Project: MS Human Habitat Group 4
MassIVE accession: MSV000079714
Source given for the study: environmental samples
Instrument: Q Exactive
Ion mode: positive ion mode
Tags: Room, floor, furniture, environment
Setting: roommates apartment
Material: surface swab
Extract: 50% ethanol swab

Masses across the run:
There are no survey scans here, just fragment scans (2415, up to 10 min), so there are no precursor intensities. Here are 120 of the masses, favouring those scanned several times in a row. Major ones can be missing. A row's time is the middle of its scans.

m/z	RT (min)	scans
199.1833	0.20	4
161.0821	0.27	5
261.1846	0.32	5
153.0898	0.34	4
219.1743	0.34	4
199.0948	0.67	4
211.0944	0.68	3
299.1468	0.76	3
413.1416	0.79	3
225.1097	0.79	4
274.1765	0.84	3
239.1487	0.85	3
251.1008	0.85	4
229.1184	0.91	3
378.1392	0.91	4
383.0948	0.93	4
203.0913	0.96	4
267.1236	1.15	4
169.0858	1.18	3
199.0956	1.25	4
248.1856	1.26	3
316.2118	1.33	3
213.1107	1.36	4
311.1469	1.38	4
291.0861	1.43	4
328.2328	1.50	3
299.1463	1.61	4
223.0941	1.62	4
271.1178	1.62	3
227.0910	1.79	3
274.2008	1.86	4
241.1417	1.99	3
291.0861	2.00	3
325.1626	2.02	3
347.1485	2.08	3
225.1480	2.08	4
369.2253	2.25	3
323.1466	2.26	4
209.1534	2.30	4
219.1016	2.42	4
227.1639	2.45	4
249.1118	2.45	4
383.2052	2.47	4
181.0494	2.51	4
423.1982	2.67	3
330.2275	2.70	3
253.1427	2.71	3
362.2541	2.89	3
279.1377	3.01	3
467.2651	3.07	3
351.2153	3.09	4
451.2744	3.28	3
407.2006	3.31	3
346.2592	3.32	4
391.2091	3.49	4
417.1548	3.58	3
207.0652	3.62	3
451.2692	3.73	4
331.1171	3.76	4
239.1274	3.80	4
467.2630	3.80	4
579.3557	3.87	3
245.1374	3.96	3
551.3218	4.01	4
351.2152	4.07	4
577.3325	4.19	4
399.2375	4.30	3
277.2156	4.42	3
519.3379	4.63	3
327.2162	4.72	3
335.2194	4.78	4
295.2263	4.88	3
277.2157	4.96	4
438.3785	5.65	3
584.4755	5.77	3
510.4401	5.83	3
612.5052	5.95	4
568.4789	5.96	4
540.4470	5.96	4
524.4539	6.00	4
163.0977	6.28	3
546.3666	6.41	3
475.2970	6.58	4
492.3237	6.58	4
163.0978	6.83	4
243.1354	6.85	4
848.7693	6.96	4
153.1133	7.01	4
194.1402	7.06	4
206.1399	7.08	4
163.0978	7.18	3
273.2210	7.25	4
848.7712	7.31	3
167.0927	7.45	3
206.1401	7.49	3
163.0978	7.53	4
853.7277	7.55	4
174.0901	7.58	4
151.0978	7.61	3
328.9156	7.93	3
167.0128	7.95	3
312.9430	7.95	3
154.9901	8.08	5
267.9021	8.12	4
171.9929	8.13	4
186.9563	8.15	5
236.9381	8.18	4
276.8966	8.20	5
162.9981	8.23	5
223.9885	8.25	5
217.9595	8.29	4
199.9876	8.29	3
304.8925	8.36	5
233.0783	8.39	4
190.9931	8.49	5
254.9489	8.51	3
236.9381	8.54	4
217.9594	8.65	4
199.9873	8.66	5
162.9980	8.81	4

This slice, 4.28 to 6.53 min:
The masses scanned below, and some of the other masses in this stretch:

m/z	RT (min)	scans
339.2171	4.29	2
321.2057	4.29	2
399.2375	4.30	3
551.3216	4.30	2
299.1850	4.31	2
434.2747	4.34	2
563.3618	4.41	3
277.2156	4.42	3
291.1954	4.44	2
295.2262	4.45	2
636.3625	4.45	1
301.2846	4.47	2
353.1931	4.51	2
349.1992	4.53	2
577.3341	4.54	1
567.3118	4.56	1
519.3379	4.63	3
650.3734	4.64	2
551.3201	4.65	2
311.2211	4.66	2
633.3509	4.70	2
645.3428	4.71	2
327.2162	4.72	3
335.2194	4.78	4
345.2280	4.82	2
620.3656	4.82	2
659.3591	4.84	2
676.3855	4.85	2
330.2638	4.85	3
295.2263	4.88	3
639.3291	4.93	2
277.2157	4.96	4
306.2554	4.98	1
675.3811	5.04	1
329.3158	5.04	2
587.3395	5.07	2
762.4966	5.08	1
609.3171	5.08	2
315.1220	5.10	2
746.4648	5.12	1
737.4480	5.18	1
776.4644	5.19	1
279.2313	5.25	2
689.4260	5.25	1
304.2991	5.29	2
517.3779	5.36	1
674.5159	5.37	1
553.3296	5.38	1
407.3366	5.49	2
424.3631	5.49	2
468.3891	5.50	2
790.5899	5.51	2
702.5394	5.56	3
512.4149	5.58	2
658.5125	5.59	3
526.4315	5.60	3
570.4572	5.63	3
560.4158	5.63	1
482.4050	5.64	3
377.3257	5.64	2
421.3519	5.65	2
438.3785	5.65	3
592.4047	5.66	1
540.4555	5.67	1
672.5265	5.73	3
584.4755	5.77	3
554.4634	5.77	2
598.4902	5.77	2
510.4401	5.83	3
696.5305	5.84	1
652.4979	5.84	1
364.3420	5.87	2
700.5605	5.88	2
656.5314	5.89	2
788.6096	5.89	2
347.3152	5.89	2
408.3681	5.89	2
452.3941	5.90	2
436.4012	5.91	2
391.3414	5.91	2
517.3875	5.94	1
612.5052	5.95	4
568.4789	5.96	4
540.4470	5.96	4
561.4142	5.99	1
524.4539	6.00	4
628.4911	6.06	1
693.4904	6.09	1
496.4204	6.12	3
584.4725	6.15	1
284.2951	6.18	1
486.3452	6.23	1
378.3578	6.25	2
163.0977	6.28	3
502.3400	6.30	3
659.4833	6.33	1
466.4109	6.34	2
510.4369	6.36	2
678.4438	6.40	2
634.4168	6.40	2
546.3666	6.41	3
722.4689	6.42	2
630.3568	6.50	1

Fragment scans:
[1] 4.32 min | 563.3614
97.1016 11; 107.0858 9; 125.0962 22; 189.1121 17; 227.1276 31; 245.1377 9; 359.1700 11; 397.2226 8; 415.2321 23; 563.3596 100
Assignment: Low-mass fragments fit 107.0858 C8H11+, 97.1016 C7H13+.

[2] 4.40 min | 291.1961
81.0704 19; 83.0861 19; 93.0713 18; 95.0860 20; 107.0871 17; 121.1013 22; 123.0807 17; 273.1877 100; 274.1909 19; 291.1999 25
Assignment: Ion formula probably C18H27O3+. This scan alone may not settle the call.
Annotated peaks:
81.0704 = C6H9+
83.0861 = C6H11+
95.0860 = C7H11+

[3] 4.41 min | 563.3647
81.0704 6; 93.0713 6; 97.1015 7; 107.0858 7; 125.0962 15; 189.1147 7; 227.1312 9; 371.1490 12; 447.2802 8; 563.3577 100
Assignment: Low-mass fragments fit 107.0858 C8H11+, 97.1015 C7H13+, 81.0704 C6H9+.

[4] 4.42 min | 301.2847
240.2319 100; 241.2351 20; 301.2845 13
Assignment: Likely lauramidopropyl dimethylamine oxide, CCCCCCCCCCCC(=O)NCCC[N+](C)(C)[O-] or a close isomer (C17H36N2O2, [M+H]+). Class: Fatty Acyls.
Annotated peaks:
240.2319 = C15H30NO+ loss of C2H7NO
301.2845 = precursor

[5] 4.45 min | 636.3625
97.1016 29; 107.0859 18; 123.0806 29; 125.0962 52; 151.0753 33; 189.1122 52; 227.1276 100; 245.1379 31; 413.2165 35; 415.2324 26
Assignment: Low-mass fragments fit 107.0859 C8H11+, 97.1016 C7H13+.

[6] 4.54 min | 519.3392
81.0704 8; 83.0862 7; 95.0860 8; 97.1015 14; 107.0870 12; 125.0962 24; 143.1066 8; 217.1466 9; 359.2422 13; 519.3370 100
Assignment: Low-mass fragments fit 143.1066 C8H15O2+, 97.1015 C7H13+, 95.0860 C7H11+, 83.0862 C6H11+, 81.0704 C6H9+.

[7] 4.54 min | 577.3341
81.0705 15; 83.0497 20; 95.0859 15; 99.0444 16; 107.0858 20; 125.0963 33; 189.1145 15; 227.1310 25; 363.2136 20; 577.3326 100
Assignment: Low-mass fragments fit 107.0858 C8H11+, 99.0444 C5H7O2+, 95.0859 C7H11+, 83.0497 C5H7O+, 81.0705 C6H9+.

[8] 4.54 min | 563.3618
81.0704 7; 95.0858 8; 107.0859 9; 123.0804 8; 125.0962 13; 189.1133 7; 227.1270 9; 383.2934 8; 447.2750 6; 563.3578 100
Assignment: Low-mass fragments fit 107.0859 C8H11+, 95.0858 C7H11+, 81.0704 C6H9+.

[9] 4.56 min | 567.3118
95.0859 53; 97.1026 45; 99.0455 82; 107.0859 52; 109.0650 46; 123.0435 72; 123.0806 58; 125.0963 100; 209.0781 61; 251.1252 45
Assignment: Low-mass fragments fit 109.0650 C7H9O+, 107.0859 C8H11+, 95.0859 C7H11+.

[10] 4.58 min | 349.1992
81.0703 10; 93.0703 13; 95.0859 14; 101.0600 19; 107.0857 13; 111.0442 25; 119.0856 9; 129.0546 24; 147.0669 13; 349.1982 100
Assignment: Ion formula probably C18H30NaO5+. This scan alone may not settle the call.
Annotated peaks:
81.0703 = C6H9+
93.0703 = C7H9+
95.0859 = C7H11+
101.0600 = C5H9O2+
107.0857 = C8H11+
111.0442 = C6H7O2+
119.0856 = C9H11+
129.0546 = C6H9O3+
349.1982 = precursor

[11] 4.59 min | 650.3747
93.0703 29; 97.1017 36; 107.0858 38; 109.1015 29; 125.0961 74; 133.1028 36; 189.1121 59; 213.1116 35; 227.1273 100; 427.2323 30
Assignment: Ion formula probably C31H56NO13+. This scan alone may not settle the call.
Annotated peaks:
93.0703 = C7H9+
97.1017 = C7H13+
107.0858 = C8H11+
109.1015 = C8H13+
189.1121 = C9H17O4+
213.1116 = C11H17O4+
227.1273 = C12H19O4+
427.2323 = C22H35O8+

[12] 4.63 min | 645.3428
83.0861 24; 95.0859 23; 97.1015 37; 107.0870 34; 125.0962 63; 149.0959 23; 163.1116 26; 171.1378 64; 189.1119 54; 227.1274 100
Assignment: Low-mass fragments fit 171.1378 C10H19O2+, 163.1116 C11H15O+, 149.0959 C10H13O+, 97.1015 C7H13+, 95.0859 C7H11+, 83.0861 C6H11+. Ranked ion formulas (unconfirmed): C39H49O8+ 0.37.

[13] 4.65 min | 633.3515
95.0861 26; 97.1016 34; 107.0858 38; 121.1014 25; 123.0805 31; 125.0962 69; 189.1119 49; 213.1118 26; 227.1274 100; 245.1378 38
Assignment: Low-mass fragments fit 107.0858 C8H11+, 97.1016 C7H13+, 95.0861 C7H11+.

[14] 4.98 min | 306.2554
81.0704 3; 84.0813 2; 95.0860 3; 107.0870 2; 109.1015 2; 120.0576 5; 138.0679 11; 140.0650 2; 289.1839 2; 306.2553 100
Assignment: Likely (3-chloro-2-hydroxypropyl)-dodecyl-dimethylazanium, CCCCCCCCCCCC[N+](C)(C)CC(O)CCl or a close isomer (C17H37ClNO, [M]+).
Annotated peaks:
81.0704 = C6H9+
84.0813 = C5H10N+
95.0860 = C7H11+
109.1015 = C8H13+
120.0576 = C5H11ClN+
138.0679 = C5H13ClNO+
306.2553 = precursor

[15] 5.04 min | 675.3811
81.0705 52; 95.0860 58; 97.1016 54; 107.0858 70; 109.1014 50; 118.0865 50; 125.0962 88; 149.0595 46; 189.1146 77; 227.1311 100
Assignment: Low-mass fragments fit 118.0865 C5H12NO2+, 109.1014 C8H13+, 107.0858 C8H11+, 97.1016 C7H13+, 95.0860 C7H11+, 81.0705 C6H9+.

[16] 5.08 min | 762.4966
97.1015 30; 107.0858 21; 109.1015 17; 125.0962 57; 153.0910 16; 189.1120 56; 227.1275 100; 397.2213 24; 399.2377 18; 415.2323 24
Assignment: Likely formula C39H68O13 ([M+NH4]+, ion C39H72NO13+).
Annotated peaks:
97.1015 = C7H13+
107.0858 = C8H11+
109.1015 = C8H13+
153.0910 = C9H13O2+
189.1120 = C9H17O4+
227.1275 = C12H19O4+
397.2213 = C21H33O7+
399.2377 = C21H35O7+
415.2323 = C21H35O8+

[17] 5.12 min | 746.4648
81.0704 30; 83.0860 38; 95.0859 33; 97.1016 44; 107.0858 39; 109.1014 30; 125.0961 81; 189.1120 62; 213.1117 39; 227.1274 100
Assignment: Low-mass fragments fit 109.1014 C8H13+, 107.0858 C8H11+, 97.1016 C7H13+, 95.0859 C7H11+, 83.0860 C6H11+, 81.0704 C6H9+.

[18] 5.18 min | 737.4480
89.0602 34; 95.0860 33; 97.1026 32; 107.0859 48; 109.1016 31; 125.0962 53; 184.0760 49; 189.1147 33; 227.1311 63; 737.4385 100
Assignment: Low-mass fragments fit 109.1016 C8H13+, 107.0859 C8H11+, 95.0860 C7H11+, 89.0602 C4H9O2+. Commonly read as 89.0602 (polyethylene glycol unit), though other structures fit.

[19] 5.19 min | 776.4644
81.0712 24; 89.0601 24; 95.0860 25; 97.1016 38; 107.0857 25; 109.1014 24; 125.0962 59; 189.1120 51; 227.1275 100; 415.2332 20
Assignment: Low-mass fragments fit 109.1014 C8H13+, 107.0857 C8H11+, 97.1016 C7H13+, 95.0860 C7H11+, 89.0601 C4H9O2+. Commonly read as 89.0601 (polyethylene glycol unit), though other structures fit.

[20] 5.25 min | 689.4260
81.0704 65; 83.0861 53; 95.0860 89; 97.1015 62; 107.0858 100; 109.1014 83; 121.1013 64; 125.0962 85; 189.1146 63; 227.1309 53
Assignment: Low-mass fragments fit 109.1014 C8H13+, 107.0858 C8H11+, 97.1015 C7H13+, 95.0860 C7H11+, 83.0861 C6H11+, 81.0704 C6H9+.

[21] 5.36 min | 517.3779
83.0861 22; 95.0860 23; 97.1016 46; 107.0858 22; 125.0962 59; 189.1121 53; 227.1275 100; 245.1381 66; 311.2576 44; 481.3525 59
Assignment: Low-mass fragments fit 107.0858 C8H11+, 97.1016 C7H13+, 95.0860 C7H11+, 83.0861 C6H11+.

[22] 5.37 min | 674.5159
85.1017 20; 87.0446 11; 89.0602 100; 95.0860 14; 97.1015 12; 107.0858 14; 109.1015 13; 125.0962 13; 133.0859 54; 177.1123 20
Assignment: Low-mass fragments fit 133.0859 C6H13O3+, 109.1015 C8H13+, 107.0858 C8H11+, 97.1015 C7H13+, 95.0860 C7H11+, 89.0602 C4H9O2+, 87.0446 C4H7O2+, 85.1017 C6H13+. Commonly read as 133.0859 (polyethylene glycol unit), 89.0602 (polyethylene glycol unit), though other structures fit.

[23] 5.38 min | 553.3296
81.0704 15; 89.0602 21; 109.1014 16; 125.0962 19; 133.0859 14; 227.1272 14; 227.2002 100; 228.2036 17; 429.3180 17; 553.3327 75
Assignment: Low-mass fragments fit 133.0859 C6H13O3+, 109.1014 C8H13+, 89.0602 C4H9O2+, 81.0704 C6H9+. Commonly read as 89.0602 (polyethylene glycol unit), though other structures fit.

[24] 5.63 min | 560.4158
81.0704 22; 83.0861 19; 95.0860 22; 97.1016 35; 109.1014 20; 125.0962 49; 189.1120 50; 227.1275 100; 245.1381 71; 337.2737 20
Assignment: Ion formula probably C30H58NO8+.
Annotated peaks:
81.0704 = C6H9+
83.0861 = C6H11+
95.0860 = C7H11+
97.1016 = C7H13+
109.1014 = C8H13+
189.1120 = C9H17O4+
227.1275 = C12H19O4+
245.1381 = C12H21O5+
337.2737 = C21H37O3+

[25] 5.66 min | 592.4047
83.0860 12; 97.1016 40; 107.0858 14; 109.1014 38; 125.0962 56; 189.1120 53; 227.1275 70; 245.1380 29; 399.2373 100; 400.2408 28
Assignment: Likely formula C30H54O10 ([M+NH4]+, ion C30H58NO10+).
Annotated peaks:
83.0860 = C6H11+
97.1016 = C7H13+
107.0858 = C8H11+
109.1014 = C8H13+
189.1120 = C9H17O4+
227.1275 = C12H19O4+
245.1380 = C12H21O5+

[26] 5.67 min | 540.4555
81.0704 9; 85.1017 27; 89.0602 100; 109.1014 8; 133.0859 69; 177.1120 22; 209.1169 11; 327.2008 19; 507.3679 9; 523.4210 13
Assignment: Low-mass fragments fit 133.0859 C6H13O3+, 109.1014 C8H13+, 89.0602 C4H9O2+, 85.1017 C6H13+, 81.0704 C6H9+. Commonly read as 133.0859 (polyethylene glycol unit), 89.0602 (polyethylene glycol unit), though other structures fit.

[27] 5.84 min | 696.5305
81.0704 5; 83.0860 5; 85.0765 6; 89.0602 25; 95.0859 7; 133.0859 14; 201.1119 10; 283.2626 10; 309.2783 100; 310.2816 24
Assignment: Low-mass fragments fit 133.0859 C6H13O3+, 95.0859 C7H11+, 89.0602 C4H9O2+, 85.0765 C4H9N2+, 83.0860 C6H11+, 81.0704 C6H9+. Commonly read as 89.0602 (polyethylene glycol unit), though other structures fit.

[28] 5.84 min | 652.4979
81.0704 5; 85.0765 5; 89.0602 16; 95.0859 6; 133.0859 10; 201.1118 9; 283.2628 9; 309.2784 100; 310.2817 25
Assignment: [M+NH4]+ of C34H66O10; a weak lead is CCCCCCCCC=CCCCCCCCC(=O)OCCOCCOCCOCCOCCOCCOCCOCCO or something close to it. Class: Fatty Acyls.
Annotated peaks:
81.0704 = C6H9+
95.0859 = C7H11+
201.1118 = C10H17O4+
283.2628 = C18H35O2+
309.2784 = C20H37O2+

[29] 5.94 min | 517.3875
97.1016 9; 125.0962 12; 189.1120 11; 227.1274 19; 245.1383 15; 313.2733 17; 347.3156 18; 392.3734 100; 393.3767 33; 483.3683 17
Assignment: Low-mass fragments fit 97.1016 C7H13+.

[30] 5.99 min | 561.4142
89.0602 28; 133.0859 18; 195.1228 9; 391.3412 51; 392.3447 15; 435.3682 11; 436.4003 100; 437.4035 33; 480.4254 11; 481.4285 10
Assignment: Low-mass fragments fit 133.0859 C6H13O3+, 89.0602 C4H9O2+. Commonly read as 133.0859 (polyethylene glycol unit), 89.0602 (polyethylene glycol unit), though other structures fit.

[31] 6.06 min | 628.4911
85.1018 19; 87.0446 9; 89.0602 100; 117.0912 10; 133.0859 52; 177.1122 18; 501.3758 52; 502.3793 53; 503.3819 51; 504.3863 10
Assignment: Low-mass fragments fit 133.0859 C6H13O3+, 117.0912 C6H13O2+, 89.0602 C4H9O2+, 87.0446 C4H7O2+, 85.1018 C6H13+. Commonly read as 133.0859 (polyethylene glycol unit), 89.0602 (polyethylene glycol unit), though other structures fit.

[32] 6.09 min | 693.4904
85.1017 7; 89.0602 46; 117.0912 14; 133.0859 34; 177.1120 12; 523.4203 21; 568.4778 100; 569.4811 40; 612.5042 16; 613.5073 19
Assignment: Low-mass fragments fit 133.0859 C6H13O3+, 117.0912 C6H13O2+, 89.0602 C4H9O2+, 85.1017 C6H13+. Commonly read as 133.0859 (polyethylene glycol unit), 89.0602 (polyethylene glycol unit), though other structures fit.

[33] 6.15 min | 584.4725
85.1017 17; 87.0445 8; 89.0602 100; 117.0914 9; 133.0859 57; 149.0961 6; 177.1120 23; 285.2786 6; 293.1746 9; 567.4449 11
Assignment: [M+NH4]+ of C30H62O9; a weak lead is CCCCCCCCCCCCCCOCCOCCOCCOCCOCCOCCOCCOCCO or something close to it. Class: Organooxygen compounds.
Annotated peaks:
85.1017 = C6H13+
87.0445 = C4H7O2+
89.0602 = C4H9O2+
117.0914 = C6H13O2+
133.0859 = C6H13O3+
149.0961 = C10H13O+
177.1120 = C8H17O4+
285.2786 = C18H37O2+
293.1746 = C17H25O4+
567.4449 = C30H63O9+ loss of NH3

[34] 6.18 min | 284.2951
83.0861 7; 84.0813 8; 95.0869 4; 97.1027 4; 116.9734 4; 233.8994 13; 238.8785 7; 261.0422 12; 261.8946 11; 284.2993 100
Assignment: Low-mass fragments fit 84.0813 C5H10N+, 83.0861 C6H11+. Commonly read as 84.0813 (lysine or pipecolate immonium), though other structures fit.

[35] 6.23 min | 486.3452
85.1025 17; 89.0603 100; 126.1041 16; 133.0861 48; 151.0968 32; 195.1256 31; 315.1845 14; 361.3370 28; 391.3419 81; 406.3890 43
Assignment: Ion formula probably C23H52NO7S+.
Annotated peaks:
89.0603 = C4H9O2+
133.0861 = C6H13O3+
151.0968 = C6H15O4+
195.1256 = C11H17NO2+•
391.3419 = C22H47O5+ loss of CH5NO2S

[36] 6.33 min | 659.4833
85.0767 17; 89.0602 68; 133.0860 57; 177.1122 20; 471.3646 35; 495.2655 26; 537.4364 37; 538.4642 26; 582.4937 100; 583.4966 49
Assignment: Low-mass fragments fit 133.0860 C6H13O3+, 89.0602 C4H9O2+, 85.0767 C4H9N2+. Commonly read as 133.0860 (polyethylene glycol unit), 89.0602 (polyethylene glycol unit), though other structures fit.

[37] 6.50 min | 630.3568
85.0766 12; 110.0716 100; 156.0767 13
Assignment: Low-mass fragments fit 156.0767 C6H10N3O2+, 110.0716 C5H8N3+, 85.0766 C4H9N2+. Commonly read as 110.0716 (histidine immonium), though other structures fit.

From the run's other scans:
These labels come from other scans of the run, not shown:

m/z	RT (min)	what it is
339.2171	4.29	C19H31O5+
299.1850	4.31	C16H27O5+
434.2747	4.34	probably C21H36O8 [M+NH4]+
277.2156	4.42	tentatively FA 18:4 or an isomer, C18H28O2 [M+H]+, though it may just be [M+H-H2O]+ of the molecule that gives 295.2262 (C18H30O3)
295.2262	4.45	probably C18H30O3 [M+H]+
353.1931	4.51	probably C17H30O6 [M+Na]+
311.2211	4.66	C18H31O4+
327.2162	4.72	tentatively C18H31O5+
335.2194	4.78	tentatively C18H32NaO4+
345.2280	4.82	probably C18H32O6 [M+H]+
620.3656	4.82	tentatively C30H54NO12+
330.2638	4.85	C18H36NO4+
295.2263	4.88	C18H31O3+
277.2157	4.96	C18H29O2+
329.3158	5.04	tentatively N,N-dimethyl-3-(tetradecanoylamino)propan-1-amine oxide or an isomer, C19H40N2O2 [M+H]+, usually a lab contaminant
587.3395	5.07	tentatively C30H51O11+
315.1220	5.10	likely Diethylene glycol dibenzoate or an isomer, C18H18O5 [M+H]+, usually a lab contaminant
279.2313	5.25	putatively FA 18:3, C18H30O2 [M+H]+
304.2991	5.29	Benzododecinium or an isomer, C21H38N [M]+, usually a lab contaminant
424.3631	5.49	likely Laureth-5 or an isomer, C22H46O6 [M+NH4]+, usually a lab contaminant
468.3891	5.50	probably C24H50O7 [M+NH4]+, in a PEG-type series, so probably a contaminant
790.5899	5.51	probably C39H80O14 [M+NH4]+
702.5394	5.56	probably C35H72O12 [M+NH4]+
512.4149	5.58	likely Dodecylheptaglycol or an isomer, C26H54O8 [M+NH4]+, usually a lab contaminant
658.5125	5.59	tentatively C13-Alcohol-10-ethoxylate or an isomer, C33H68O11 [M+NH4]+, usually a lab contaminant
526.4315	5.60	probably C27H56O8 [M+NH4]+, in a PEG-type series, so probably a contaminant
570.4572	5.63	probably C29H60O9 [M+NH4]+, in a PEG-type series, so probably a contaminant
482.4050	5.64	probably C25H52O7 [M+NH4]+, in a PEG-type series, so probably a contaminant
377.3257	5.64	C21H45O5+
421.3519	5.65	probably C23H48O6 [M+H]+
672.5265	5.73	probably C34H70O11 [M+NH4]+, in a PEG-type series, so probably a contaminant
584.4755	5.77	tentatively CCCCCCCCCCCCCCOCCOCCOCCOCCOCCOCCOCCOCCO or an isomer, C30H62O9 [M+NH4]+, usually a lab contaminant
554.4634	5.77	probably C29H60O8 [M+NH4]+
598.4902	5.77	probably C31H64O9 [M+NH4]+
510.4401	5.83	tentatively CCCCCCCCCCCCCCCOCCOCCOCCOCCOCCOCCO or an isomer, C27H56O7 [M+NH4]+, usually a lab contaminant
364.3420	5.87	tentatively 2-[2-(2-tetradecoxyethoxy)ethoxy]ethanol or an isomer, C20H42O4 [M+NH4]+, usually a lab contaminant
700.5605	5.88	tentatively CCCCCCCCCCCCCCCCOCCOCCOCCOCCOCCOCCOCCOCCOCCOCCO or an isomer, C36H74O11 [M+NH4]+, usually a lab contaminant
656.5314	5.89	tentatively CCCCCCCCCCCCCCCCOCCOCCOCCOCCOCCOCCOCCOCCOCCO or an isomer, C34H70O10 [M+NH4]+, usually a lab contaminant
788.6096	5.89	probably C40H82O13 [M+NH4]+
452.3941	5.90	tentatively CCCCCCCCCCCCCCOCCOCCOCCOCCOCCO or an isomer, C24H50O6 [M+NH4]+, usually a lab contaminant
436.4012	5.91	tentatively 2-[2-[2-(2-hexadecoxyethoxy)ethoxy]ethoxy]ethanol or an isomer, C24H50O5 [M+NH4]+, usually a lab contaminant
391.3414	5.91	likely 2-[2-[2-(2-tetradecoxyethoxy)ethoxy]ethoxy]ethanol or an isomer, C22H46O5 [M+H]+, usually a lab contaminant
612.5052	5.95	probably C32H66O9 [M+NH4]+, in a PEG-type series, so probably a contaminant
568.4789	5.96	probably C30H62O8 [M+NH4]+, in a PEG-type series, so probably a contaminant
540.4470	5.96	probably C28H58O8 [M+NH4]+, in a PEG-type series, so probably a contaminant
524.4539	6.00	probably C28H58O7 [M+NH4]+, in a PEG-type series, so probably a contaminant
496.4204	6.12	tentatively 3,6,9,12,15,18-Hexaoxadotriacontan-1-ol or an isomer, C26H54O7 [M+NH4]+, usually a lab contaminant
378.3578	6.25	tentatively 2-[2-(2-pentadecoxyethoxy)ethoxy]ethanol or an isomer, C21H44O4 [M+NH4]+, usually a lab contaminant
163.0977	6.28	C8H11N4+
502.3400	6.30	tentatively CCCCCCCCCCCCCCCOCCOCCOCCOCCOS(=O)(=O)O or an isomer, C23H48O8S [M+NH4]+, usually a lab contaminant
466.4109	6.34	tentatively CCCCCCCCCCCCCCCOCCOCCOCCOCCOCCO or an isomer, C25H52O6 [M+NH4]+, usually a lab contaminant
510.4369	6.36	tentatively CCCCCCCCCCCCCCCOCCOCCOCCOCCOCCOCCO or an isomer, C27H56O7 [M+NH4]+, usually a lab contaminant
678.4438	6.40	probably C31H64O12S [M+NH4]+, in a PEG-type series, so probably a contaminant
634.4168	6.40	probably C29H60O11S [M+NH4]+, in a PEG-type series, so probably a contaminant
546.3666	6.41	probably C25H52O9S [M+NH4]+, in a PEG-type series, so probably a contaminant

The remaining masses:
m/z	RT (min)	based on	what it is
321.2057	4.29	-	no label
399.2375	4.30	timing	probably [M+H-H2O]+ of the molecule that gives 434.2747 (C21H36O8)
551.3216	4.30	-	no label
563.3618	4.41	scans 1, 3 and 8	no label
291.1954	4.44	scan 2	tentatively C18H27O3+
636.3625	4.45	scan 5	no label
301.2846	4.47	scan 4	likely lauramidopropyl dimethylamine oxide or an isomer, C17H36N2O2 [M+H]+, usually a lab contaminant
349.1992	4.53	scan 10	tentatively C18H30NaO5+
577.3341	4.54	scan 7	no label
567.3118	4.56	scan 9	no label
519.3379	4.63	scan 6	no label
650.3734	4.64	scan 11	tentatively C31H56NO13+
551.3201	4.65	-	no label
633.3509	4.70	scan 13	no label
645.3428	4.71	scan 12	no label
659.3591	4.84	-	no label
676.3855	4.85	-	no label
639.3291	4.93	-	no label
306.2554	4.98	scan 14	likely (3-chloro-2-hydroxypropyl)-dodecyl-dimethylazanium or an isomer, C17H37ClNO [M]+, usually a lab contaminant
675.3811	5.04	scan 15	no label
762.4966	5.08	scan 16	probably C39H68O13 [M+NH4]+
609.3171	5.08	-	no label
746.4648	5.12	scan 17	no label
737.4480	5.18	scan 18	no label
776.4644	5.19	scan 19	no label
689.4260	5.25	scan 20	no label
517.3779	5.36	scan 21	no label
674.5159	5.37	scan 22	no label
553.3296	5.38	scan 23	no label
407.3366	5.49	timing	probably [M+H]+ of the molecule that gives 424.3631 (likely Laureth-5 or an isomer), usually a lab contaminant
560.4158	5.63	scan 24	tentatively C30H58NO8+
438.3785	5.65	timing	probably [M+NH4]+ of the molecule that gives 421.3519 (C23H48O6)
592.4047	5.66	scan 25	probably C30H54O10 [M+NH4]+
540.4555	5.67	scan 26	no label
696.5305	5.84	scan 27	no label
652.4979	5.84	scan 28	tentatively CCCCCCCCC=CCCCCCCCC(=O)OCCOCCOCCOCCOCCOCCOCCOCCO or an isomer, C34H66O10 [M+NH4]+, usually a lab contaminant
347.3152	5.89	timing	probably [M+H]+ of the molecule that gives 364.3420 (tentatively 2-[2-(2-tetradecoxyethoxy)ethoxy]ethanol or an isomer), usually a lab contaminant
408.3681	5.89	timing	probably [M+NH4]+ of the molecule that gives 391.3414 (C22H46O5), usually a lab contaminant
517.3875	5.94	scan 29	no label
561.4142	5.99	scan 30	no label
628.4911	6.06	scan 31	no label
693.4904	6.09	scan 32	no label
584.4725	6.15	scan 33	tentatively CCCCCCCCCCCCCCOCCOCCOCCOCCOCCOCCOCCOCCO or an isomer, C30H62O9 [M+NH4]+, usually a lab contaminant
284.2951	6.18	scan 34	no label
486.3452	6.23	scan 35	tentatively C23H52NO7S+
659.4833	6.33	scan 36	no label
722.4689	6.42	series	likely an ethoxylated polymer, one of a series 44.026 Da apart in neutral mass
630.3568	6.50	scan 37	no label

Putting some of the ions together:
- At 4.34 min, 2 masses probably come from one molecule, C21H36O8: 434.2747 [M+NH4]+ and 399.2375 [M+H-H2O]+.
- At 5.49 min, 2 masses probably come from one molecule, likely Laureth-5 or an isomer (C22H46O6), usually a lab contaminant: 424.3631 [M+NH4]+ and 407.3366 [M+H]+.
- At 5.65 min, 2 masses probably come from one molecule, C23H48O6: 421.3519 [M+H]+ and 438.3785 [M+NH4]+.
- At 5.87 min, 2 masses probably come from one molecule, tentatively 2-[2-(2-tetradecoxyethoxy)ethoxy]ethanol or an isomer (C20H42O4), usually a lab contaminant: 364.3420 [M+NH4]+ and 347.3152 [M+H]+.
- At 5.91 min, 2 masses probably come from one molecule, likely 2-[2-[2-(2-tetradecoxyethoxy)ethoxy]ethoxy]ethanol or an isomer (C22H46O5), usually a lab contaminant: 391.3414 [M+H]+ and 408.3681 [M+NH4]+.